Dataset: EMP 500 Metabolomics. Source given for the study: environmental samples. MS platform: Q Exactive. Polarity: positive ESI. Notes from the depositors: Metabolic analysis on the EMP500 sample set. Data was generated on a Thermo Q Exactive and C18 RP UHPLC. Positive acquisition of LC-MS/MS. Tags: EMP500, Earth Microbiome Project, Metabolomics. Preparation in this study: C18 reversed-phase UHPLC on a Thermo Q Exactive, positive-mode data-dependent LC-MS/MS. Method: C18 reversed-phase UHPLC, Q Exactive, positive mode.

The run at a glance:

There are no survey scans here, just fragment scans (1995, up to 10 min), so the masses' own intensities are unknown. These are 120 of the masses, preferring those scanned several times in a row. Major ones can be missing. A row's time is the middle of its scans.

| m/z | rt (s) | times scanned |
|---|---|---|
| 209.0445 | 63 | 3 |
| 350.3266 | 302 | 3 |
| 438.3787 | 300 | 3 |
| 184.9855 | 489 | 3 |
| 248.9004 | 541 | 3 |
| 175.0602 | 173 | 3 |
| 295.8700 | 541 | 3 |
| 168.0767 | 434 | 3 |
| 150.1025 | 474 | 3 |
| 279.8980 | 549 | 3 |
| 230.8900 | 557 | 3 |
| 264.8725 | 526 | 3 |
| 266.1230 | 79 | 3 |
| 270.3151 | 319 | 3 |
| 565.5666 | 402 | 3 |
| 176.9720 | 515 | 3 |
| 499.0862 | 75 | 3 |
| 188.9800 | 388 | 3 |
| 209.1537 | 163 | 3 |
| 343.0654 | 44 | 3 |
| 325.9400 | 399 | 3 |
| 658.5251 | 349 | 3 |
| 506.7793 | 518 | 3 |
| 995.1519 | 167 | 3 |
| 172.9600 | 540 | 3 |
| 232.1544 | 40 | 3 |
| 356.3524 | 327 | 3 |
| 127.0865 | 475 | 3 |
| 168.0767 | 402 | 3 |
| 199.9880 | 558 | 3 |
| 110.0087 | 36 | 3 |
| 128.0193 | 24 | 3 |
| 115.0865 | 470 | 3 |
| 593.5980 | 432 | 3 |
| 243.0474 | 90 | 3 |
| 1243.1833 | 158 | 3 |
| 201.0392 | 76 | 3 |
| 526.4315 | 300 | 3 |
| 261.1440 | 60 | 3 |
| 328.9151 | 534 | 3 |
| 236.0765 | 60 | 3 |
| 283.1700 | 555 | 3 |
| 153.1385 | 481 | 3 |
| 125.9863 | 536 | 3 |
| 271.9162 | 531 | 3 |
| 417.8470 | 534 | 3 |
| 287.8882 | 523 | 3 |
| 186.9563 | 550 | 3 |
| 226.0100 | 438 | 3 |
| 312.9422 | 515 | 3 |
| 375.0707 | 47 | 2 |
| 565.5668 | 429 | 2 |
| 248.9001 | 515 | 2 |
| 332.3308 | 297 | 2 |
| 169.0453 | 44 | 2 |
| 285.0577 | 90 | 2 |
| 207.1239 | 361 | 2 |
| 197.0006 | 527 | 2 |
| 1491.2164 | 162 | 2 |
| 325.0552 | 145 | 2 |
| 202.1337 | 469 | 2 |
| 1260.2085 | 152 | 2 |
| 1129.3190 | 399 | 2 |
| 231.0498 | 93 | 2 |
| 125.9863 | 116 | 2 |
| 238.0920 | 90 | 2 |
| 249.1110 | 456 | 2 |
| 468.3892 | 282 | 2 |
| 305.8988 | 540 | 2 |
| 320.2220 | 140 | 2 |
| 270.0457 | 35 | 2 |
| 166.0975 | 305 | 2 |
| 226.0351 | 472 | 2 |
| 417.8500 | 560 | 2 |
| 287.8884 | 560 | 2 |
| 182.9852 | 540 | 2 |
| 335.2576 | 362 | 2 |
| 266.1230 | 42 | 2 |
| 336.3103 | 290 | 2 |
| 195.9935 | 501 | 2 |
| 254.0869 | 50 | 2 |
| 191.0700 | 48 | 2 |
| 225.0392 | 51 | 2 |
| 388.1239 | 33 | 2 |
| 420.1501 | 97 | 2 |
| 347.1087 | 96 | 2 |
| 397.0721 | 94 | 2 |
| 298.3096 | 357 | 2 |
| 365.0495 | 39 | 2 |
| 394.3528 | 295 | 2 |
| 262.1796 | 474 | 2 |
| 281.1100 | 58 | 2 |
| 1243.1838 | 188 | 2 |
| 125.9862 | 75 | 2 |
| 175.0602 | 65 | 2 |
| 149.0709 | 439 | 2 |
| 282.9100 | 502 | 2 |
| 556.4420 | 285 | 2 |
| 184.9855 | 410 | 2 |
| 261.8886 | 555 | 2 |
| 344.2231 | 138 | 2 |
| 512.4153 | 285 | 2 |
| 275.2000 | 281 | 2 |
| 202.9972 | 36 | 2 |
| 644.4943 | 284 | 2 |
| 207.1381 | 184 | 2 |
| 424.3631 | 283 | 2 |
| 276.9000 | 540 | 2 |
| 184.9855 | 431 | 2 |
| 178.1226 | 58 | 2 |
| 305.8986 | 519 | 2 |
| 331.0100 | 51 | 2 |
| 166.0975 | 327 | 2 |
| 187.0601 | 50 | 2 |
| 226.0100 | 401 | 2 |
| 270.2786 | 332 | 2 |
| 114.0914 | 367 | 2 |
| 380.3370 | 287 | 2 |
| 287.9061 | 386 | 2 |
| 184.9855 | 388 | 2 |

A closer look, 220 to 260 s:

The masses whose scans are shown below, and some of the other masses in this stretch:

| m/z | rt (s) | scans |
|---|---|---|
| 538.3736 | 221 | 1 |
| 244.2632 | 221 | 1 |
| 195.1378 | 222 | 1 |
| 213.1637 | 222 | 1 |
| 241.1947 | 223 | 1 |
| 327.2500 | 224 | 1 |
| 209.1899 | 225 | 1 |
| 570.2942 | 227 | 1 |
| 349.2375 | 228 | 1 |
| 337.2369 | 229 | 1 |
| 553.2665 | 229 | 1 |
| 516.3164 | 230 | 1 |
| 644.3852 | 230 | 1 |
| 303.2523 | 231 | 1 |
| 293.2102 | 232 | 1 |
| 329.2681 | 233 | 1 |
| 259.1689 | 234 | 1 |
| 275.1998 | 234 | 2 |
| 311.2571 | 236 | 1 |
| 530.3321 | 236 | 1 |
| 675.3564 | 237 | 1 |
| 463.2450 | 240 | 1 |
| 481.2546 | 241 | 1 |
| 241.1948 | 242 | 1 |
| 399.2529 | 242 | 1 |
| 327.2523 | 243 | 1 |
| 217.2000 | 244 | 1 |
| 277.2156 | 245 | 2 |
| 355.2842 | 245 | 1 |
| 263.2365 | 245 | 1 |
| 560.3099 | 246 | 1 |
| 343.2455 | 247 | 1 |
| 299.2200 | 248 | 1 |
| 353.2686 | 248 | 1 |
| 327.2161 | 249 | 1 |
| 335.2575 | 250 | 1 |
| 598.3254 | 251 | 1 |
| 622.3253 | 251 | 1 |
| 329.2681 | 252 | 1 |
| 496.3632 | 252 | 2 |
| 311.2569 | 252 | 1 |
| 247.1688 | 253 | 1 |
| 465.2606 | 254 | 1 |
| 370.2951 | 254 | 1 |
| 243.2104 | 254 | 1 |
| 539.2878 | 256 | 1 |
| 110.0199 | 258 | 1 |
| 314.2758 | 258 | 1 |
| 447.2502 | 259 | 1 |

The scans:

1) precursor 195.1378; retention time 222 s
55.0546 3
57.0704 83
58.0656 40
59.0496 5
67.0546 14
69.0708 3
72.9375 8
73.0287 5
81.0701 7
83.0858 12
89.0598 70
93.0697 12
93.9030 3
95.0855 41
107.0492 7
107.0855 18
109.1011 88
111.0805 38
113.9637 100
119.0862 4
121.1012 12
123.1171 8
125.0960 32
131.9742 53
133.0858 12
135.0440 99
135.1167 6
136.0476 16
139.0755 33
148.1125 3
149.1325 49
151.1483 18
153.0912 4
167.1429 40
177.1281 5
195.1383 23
Likely formula C12H18O2 ([M+H]+, ion C12H19O2+).
Fragment ions:
57.0704 C4H9+
59.0496 C3H7O+
67.0546 C5H7+
73.0287 C3H5O2+
81.0701 C6H9+
83.0858 C6H11+
93.0697 C7H9+
95.0855 C7H11+
107.0492 C7H7O+ loss of C5H12O
107.0855 C8H11+ loss of C4H8O2
109.1011 C8H13+ loss of C4H6O2
111.0805 C7H11O+ loss of C5H8O
119.0862 C9H11+ loss of C3H8O2
121.1012 C9H13+ loss of C3H6O2
123.1171 C9H15+ loss of C3H4O2
125.0960 C8H13O+ loss of C4H6O
135.1167 C10H15+ loss of C2H4O2
139.0755 C8H11O2+ loss of C4H8
149.1325 C11H17+ loss of CH2O2
151.1483 C11H19+ loss of CO2
153.0912 C9H13O2+ loss of C3H6
167.1429 C11H19O+ loss of CO
177.1281 C12H17O+ loss of H2O
195.1383 precursor

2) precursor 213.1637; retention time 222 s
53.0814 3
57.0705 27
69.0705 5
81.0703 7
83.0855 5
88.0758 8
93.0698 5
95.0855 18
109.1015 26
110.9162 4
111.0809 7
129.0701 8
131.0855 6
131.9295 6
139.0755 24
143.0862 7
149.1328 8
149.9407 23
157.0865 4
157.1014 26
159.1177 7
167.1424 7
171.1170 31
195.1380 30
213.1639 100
Tentative composition C16H21+.
Fragment ions:
57.0705 C4H9+
69.0705 C5H9+
81.0703 C6H9+
83.0855 C6H11+
93.0698 C7H9+
95.0855 C7H11+
109.1015 C8H13+
129.0701 C10H9+ loss of C6H12
131.0855 C10H11+ loss of C6H10
143.0862 C11H11+ loss of C5H10
149.1328 C11H17+ loss of C5H4
157.1014 C12H13+ loss of C4H8
159.1177 C12H15+ loss of C4H6
171.1170 C13H15+ loss of C3H6
213.1639 precursor

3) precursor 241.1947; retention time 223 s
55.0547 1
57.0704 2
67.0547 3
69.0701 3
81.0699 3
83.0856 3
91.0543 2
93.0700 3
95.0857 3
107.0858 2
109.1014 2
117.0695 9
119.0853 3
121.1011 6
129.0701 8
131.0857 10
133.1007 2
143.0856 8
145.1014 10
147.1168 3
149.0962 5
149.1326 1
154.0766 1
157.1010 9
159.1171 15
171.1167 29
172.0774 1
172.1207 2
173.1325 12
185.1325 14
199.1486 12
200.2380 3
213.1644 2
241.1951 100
Composition C18H25+; not identified further.
Fragment ions:
55.0547 C4H7+
57.0704 C4H9+
67.0547 C5H7+
69.0701 C5H9+
81.0699 C6H9+
83.0856 C6H11+
91.0543 C7H7+
93.0700 C7H9+
95.0857 C7H11+
107.0858 C8H11+
109.1014 C8H13+
117.0695 C9H9+
119.0853 C9H11+
121.1011 C9H13+
129.0701 C10H9+
131.0857 C10H11+
133.1007 C10H13+
143.0856 C11H11+ loss of C7H14
145.1014 C11H13+ loss of C7H12
147.1168 C11H15+ loss of C7H10
149.1326 C11H17+ loss of C7H8
157.1010 C12H13+ loss of C6H12
159.1171 C12H15+ loss of C6H10
171.1167 C13H15+ loss of C5H10
173.1325 C13H17+ loss of C5H8
185.1325 C14H17+ loss of C4H8
199.1486 C15H19+ loss of C3H6
213.1644 C16H21+ loss of C2H4
241.1951 precursor

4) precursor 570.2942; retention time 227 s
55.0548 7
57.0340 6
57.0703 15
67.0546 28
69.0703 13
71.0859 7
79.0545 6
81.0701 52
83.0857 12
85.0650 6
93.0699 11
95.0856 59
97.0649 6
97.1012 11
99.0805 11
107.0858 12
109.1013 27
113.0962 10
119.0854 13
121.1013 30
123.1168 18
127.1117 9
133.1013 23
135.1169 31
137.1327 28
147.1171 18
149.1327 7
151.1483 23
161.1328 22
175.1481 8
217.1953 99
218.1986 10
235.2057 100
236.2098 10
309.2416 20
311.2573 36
Likely formula C25H44O11S ([M+NH4]+, ion C25H48NO11S+).
Fragment ions:
55.0548 C4H7+
57.0340 C3H5O+
57.0703 C4H9+
67.0546 C5H7+
69.0703 C5H9+
71.0859 C5H11+
79.0545 C6H7+
81.0701 C6H9+
83.0857 C6H11+
85.0650 C5H9O+
93.0699 C7H9+
95.0856 C7H11+
97.0649 C6H9O+
97.1012 C7H13+
99.0805 C6H11O+
107.0858 C8H11+
109.1013 C8H13+
113.0962 C7H13O+
119.0854 C9H11+
121.1013 C9H13+
123.1168 C9H15+
127.1117 C8H15O+
133.1013 C10H13+
135.1169 C10H15+
137.1327 C10H17+
147.1171 C11H15+
149.1327 C11H17+
151.1483 C11H19+
161.1328 C12H17+
175.1481 C13H19+
217.1953 C16H25+
235.2057 C16H27O+
309.2416 C19H33O3+
311.2573 C19H35O3+

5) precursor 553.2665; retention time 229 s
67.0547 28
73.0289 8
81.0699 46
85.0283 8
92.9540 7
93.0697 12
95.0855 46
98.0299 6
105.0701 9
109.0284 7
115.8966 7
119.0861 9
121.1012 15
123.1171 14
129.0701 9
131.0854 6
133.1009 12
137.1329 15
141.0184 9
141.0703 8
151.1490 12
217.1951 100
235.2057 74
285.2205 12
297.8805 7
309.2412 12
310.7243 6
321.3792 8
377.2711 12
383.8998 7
Comes out with scan 4, and the two masses fit one molecule, C25H44O11S, as [M+NH4]+ there and [M+H]+ here. So this ion is probably C25H45O11S+.
Fragment ions:
67.0547 C5H7+
73.0289 C3H5O2+
81.0699 C6H9+
85.0283 C4H5O2+
93.0697 C7H9+
95.0855 C7H11+
105.0701 C8H9+
109.0284 C6H5O2+
119.0861 C9H11+
121.1012 C9H13+
123.1171 C9H15+
129.0701 C10H9+
131.0854 C10H11+
133.1009 C10H13+
137.1329 C10H17+
141.0184 C6H5O4+
141.0703 C11H9+
151.1490 C11H19+
217.1951 C16H25+
235.2057 C16H27O+
285.2205 C20H29O+
309.2412 C19H33O3+

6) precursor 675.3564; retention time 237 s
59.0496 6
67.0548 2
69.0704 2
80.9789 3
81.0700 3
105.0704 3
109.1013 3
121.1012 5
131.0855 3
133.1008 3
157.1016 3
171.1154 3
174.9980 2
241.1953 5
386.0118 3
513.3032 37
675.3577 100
Losses from the precursor: C6H10O5 to 513.3032. By mass alone: 157.1016 C12H13+, 133.1008 C10H13+, 131.0855 C10H11+, 121.1012 C9H13+, 109.1013 C8H13+, 105.0704 C8H9+, 81.0700 C6H9+, 69.0704 C5H9+, 67.0548 C5H7+, 59.0496 C3H7O+. Ranked ion formulas (unconfirmed): C31H56NaO14+, score 0.25; C37H55O9S+, score 0.15. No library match.

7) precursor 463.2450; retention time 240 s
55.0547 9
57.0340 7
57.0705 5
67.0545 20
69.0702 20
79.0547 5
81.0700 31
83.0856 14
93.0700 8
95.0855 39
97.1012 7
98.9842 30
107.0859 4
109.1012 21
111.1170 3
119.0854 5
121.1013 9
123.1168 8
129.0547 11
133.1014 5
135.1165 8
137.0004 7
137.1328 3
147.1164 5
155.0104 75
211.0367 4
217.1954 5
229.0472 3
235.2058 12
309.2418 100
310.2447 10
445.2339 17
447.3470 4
Tentative composition C22H40O8P+.
Fragment ions:
55.0547 C4H7+
57.0340 C3H5O+
57.0705 C4H9+
67.0545 C5H7+
69.0702 C5H9+
79.0547 C6H7+
81.0700 C6H9+
83.0856 C6H11+
93.0700 C7H9+
95.0855 C7H11+
97.1012 C7H13+
98.9842 H4O4P+
107.0859 C8H11+
109.1012 C8H13+
119.0854 C9H11+
121.1013 C9H13+
123.1168 C9H15+
129.0547 C6H9O3+
133.1014 C10H13+
135.1165 C10H15+
137.0004 C3H6O4P+
147.1164 C11H15+
155.0104 C3H8O5P+
217.1954 C16H25+
235.2058 C16H27O+
309.2418 C19H33O3+
445.2339 C22H38O7P+ loss of H2O

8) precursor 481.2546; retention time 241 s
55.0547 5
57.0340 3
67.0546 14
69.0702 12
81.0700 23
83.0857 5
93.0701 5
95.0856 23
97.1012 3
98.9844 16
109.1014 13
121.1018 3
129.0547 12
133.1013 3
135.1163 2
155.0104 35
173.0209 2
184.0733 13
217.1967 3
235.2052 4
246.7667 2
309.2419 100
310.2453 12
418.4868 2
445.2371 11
Likely the lipid LPG 16:2 (C22H41O9P, [M+H]+).
Fragment ions:
55.0547 C4H7+
67.0546 C5H7+
69.0702 C5H9+
81.0700 C6H9+
83.0857 C6H11+
93.0701 C7H9+
95.0856 C7H11+
98.9844 H4O4P+
109.1014 C8H13+
129.0547 C6H9O3+
155.0104 C3H8O5P+
309.2419 C19H33O3+
445.2371 C22H38O7P+ loss of 2 H2O

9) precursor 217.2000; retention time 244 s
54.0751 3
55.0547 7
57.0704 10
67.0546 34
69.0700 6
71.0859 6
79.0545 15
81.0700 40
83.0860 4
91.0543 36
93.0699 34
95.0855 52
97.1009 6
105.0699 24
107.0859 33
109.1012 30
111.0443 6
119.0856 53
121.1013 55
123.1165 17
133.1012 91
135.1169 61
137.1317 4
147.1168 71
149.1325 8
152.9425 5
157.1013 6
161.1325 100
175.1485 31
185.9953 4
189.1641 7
By mass alone: 71.0859 C5H11+, 57.0704 C4H9+. No confident formula. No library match.

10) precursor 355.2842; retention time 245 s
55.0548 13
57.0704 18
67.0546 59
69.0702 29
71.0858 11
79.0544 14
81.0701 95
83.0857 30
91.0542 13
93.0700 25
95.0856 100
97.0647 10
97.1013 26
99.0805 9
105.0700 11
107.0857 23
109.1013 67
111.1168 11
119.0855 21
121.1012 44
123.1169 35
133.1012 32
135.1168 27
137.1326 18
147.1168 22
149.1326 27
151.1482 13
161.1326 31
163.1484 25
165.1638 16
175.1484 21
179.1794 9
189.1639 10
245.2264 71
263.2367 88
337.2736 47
Likely formula C21H38O4 ([M+H]+, ion C21H39O4+).
Fragment ions:
55.0548 C4H7+
57.0704 C4H9+
67.0546 C5H7+
69.0702 C5H9+
71.0858 C5H11+
79.0544 C6H7+
81.0701 C6H9+
83.0857 C6H11+
91.0542 C7H7+
93.0700 C7H9+
95.0856 C7H11+
97.0647 C6H9O+
97.1013 C7H13+
99.0805 C6H11O+
105.0700 C8H9+
107.0857 C8H11+
109.1013 C8H13+
111.1168 C8H15+
119.0855 C9H11+
121.1012 C9H13+
123.1169 C9H15+
133.1012 C10H13+
135.1168 C10H15+
137.1326 C10H17+
147.1168 C11H15+
149.1326 C11H17+
151.1482 C11H19+
161.1326 C12H17+
163.1484 C12H19+
165.1638 C12H21+
175.1484 C13H19+
179.1794 C13H23+
189.1639 C14H21+
245.2264 C18H29+
263.2367 C18H31O+ loss of C3H8O3
337.2736 C21H37O3+ loss of H2O

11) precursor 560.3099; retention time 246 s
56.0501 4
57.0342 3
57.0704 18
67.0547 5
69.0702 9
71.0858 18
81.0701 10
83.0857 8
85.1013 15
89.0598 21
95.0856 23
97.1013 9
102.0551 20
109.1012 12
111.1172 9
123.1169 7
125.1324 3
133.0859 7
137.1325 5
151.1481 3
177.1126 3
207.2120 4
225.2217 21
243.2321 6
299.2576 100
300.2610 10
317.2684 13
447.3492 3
By mass alone: 137.1325 C10H17+, 123.1169 C9H15+, 111.1172 C8H15+, 109.1012 C8H13+, 102.0551 C4H8NO2+, 97.1013 C7H13+, 95.0856 C7H11+, 89.0598 C4H9O2+, 85.1013 C6H13+, 83.0857 C6H11+, 81.0701 C6H9+, 71.0858 C5H11+, 69.0702 C5H9+, 57.0704 C4H9+. Commonly read as 89.0598 (polyethylene glycol unit), though other structures fit. No confident formula. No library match.

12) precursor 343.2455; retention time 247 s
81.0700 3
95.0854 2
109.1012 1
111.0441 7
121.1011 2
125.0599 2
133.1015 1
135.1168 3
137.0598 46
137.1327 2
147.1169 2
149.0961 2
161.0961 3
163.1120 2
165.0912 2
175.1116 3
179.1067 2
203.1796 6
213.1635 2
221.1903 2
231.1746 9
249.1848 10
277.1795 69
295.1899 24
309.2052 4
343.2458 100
Tentative composition C19H35O5+. This scan alone may not settle the call.
Fragment ions:
81.0700 C6H9+
111.0441 C6H7O2+
135.1168 C10H15+
137.0598 C8H9O2+
175.1116 C12H15O+
231.1746 C16H23O+
249.1848 C16H25O2+
277.1795 C17H25O3+
295.1899 C17H27O4+
309.2052 C18H29O4+
343.2458 precursor

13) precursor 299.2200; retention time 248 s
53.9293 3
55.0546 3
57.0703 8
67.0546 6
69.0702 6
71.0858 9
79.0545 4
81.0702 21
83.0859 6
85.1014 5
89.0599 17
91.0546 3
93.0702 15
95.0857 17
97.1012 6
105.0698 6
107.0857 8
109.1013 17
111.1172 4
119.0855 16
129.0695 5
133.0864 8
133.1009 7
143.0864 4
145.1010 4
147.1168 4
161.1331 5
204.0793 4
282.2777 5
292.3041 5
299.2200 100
Tentative composition C17H31O4+. This scan alone may not settle the call.
Fragment ions:
55.0546 C4H7+
57.0703 C4H9+
67.0546 C5H7+
69.0702 C5H9+
71.0858 C5H11+
79.0545 C6H7+
81.0702 C6H9+
83.0859 C6H11+
85.1014 C6H13+
91.0546 C7H7+
93.0702 C7H9+
95.0857 C7H11+
97.1012 C7H13+
105.0698 C8H9+
107.0857 C8H11+
109.1013 C8H13+
111.1172 C8H15+
119.0855 C9H11+
129.0695 C10H9+
133.1009 C10H13+
143.0864 C11H11+
145.1010 C11H13+
147.1168 C11H15+
161.1331 C12H17+
299.2200 precursor

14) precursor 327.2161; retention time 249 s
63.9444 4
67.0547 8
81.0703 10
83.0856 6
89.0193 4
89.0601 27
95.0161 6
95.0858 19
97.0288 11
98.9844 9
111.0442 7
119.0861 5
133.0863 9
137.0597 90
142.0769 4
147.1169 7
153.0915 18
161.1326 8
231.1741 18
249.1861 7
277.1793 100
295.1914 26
Likely formula C18H30O5 ([M+H]+, ion C18H31O5+).
Fragment ions:
67.0547 C5H7+
81.0703 C6H9+
83.0856 C6H11+
95.0858 C7H11+
97.0288 C5H5O2+
111.0442 C6H7O2+
119.0861 C9H11+
137.0597 C8H9O2+
147.1169 C11H15+
153.0915 C9H13O2+
161.1326 C12H17+
231.1741 C16H23O+
249.1861 C16H25O2+ loss of C2H6O3
277.1793 C17H25O3+
295.1914 C17H27O4+ loss of CH4O

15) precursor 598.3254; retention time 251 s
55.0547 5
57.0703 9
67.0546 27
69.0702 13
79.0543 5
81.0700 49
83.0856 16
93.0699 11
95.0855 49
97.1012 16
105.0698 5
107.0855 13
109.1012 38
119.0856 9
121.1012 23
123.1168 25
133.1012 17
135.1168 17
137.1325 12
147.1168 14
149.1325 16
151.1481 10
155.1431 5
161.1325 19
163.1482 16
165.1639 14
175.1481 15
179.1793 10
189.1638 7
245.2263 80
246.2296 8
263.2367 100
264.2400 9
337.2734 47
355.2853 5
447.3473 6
Tentatively the lipid SQMG 18:2 (C27H48O11S, [M+NH4]+).
Fragment ions:
55.0547 C4H7+
57.0703 C4H9+
67.0546 C5H7+
69.0702 C5H9+
79.0543 C6H7+
81.0700 C6H9+
83.0856 C6H11+
93.0699 C7H9+
95.0855 C7H11+
97.1012 C7H13+
105.0698 C8H9+
107.0855 C8H11+
109.1012 C8H13+
119.0856 C9H11+
121.1012 C9H13+
123.1168 C9H15+
133.1012 C10H13+
135.1168 C10H15+
137.1325 C10H17+
147.1168 C11H15+
149.1325 C11H17+
151.1481 C11H19+
155.1431 C10H19O+
161.1325 C12H17+
163.1482 C12H19+
165.1639 C12H21+
175.1481 C13H19+
179.1793 C13H23+
189.1638 C14H21+
245.2263 C18H29+
263.2367 C18H31O+
337.2734 C21H37O3+
355.2853 C21H39O4+

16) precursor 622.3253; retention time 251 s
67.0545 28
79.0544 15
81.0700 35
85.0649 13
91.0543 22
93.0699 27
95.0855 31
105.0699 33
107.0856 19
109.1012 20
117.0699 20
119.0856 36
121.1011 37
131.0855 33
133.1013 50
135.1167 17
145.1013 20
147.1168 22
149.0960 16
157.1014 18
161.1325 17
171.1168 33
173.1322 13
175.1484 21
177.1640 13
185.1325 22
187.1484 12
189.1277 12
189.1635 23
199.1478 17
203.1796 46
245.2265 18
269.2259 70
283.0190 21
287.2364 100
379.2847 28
By mass alone: 173.1322 C13H17+, 171.1168 C13H15+, 161.1325 C12H17+, 157.1014 C12H13+, 147.1168 C11H15+, 145.1013 C11H13+, 135.1167 C10H15+, 133.1013 C10H13+, 131.0855 C10H11+, 121.1011 C9H13+, 119.0856 C9H11+, 117.0699 C9H9+, 109.1012 C8H13+, 107.0856 C8H11+, 105.0699 C8H9+, 95.0855 C7H11+, 93.0699 C7H9+, 91.0543 C7H7+, 81.0700 C6H9+, 79.0544 C6H7+, 67.0545 C5H7+. Commonly read as 91.0543 (benzyl or tropylium), though other structures fit. No confident formula. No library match.

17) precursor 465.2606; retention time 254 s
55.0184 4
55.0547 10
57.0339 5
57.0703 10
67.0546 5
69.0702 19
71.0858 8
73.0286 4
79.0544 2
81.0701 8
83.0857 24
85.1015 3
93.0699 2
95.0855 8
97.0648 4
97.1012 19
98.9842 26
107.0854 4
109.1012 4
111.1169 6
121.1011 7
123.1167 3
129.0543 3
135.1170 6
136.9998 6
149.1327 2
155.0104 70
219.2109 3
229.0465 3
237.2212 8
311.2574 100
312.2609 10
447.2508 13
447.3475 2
Tentatively the lipid LPG 16:1 (C22H43O9P, [M+H-H2O]+).
Fragment ions:
55.0184 C3H3O+
55.0547 C4H7+
57.0339 C3H5O+
57.0703 C4H9+
67.0546 C5H7+
69.0702 C5H9+
71.0858 C5H11+
81.0701 C6H9+
83.0857 C6H11+
95.0855 C7H11+
97.1012 C7H13+
98.9842 H4O4P+
111.1169 C8H15+
121.1011 C9H13+
135.1170 C10H15+
136.9998 C3H6O4P+
155.0104 C3H8O5P+
237.2212 C16H29O+
311.2574 C19H35O3+
447.2508 C22H40O7P+ loss of H2O

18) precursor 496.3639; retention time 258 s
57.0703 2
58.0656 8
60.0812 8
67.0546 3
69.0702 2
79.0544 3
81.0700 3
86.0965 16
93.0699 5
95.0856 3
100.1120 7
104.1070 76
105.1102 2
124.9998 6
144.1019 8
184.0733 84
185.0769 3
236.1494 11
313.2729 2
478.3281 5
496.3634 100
Level 3: LDGTS 18:3 | C28H49NO6 | [M+H]+.
Fragment ions:
58.0656 C3H8N+
93.0699 C7H9+
100.1120 C6H14N+
144.1019 C7H14NO2+
236.1494 C10H22NO5+
496.3634 precursor

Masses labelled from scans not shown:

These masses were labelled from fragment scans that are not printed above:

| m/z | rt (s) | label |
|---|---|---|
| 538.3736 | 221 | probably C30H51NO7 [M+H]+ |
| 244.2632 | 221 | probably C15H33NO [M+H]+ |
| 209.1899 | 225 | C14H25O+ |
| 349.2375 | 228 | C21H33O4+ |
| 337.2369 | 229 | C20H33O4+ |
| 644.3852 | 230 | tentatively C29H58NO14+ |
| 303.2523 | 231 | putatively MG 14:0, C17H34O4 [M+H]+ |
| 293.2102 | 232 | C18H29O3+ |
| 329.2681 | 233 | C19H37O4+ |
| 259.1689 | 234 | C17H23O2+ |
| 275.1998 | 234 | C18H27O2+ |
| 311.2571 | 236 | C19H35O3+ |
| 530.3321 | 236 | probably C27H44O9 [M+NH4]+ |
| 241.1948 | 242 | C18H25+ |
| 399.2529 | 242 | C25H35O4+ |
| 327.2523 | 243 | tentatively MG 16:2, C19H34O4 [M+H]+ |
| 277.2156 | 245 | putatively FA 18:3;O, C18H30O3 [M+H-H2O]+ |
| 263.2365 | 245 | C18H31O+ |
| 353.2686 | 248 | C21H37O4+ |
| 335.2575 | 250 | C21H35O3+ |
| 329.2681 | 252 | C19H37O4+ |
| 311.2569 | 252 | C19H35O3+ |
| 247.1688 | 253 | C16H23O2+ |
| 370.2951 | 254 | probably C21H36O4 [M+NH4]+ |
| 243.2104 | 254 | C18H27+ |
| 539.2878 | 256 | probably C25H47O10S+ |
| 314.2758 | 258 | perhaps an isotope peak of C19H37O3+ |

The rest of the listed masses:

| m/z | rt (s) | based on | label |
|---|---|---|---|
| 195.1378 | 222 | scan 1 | probably C12H18O2 [M+H]+ |
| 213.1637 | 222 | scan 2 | tentatively C16H21+ |
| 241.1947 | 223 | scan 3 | C18H25+ |
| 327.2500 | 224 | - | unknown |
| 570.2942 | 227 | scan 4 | probably C25H44O11S [M+NH4]+ |
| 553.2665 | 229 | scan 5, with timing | probably [M+H]+ of the molecule that gives 570.2942 (C25H44O11S) |
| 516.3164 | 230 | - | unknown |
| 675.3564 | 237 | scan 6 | unknown |
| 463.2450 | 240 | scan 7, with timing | probably [M+H-H2O]+ of the molecule that gives 481.2546 (likely LPG 16:2) |
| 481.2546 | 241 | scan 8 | likely LPG 16:2, C22H41O9P [M+H]+ |
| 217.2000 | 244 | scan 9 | unknown |
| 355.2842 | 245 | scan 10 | probably C21H38O4 [M+H]+ |
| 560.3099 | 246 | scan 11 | unknown |
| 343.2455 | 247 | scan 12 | tentatively C19H35O5+ |
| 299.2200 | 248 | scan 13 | tentatively C17H31O4+ |
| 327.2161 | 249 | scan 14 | probably C18H30O5 [M+H]+ |
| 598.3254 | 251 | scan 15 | tentatively SQMG 18:2, C27H48O11S [M+NH4]+ |
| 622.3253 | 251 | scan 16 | unknown |
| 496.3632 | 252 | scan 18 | LDGTS 18:3, C28H49NO6 [M+H]+ |
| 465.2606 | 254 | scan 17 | tentatively LPG 16:1, C22H43O9P [M+H-H2O]+ |
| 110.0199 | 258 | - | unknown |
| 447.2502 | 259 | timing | probably [M+H-2H2O]+ of the molecule that gives 465.2606 (tentatively LPG 16:1) |

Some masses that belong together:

- At 227 s, 2 masses probably come from one molecule, C25H44O11S: 570.2942 [M+NH4]+ and 553.2665 [M+H]+.
- At 241 s, 2 masses probably come from one molecule, likely LPG 16:2 (C22H41O9P): 481.2546 [M+H]+ and 463.2450 [M+H-H2O]+.
- At 254 s, 2 masses probably come from one molecule, tentatively LPG 16:1 (C22H43O9P): 465.2606 [M+H-H2O]+ and 447.2502 [M+H-2H2O]+.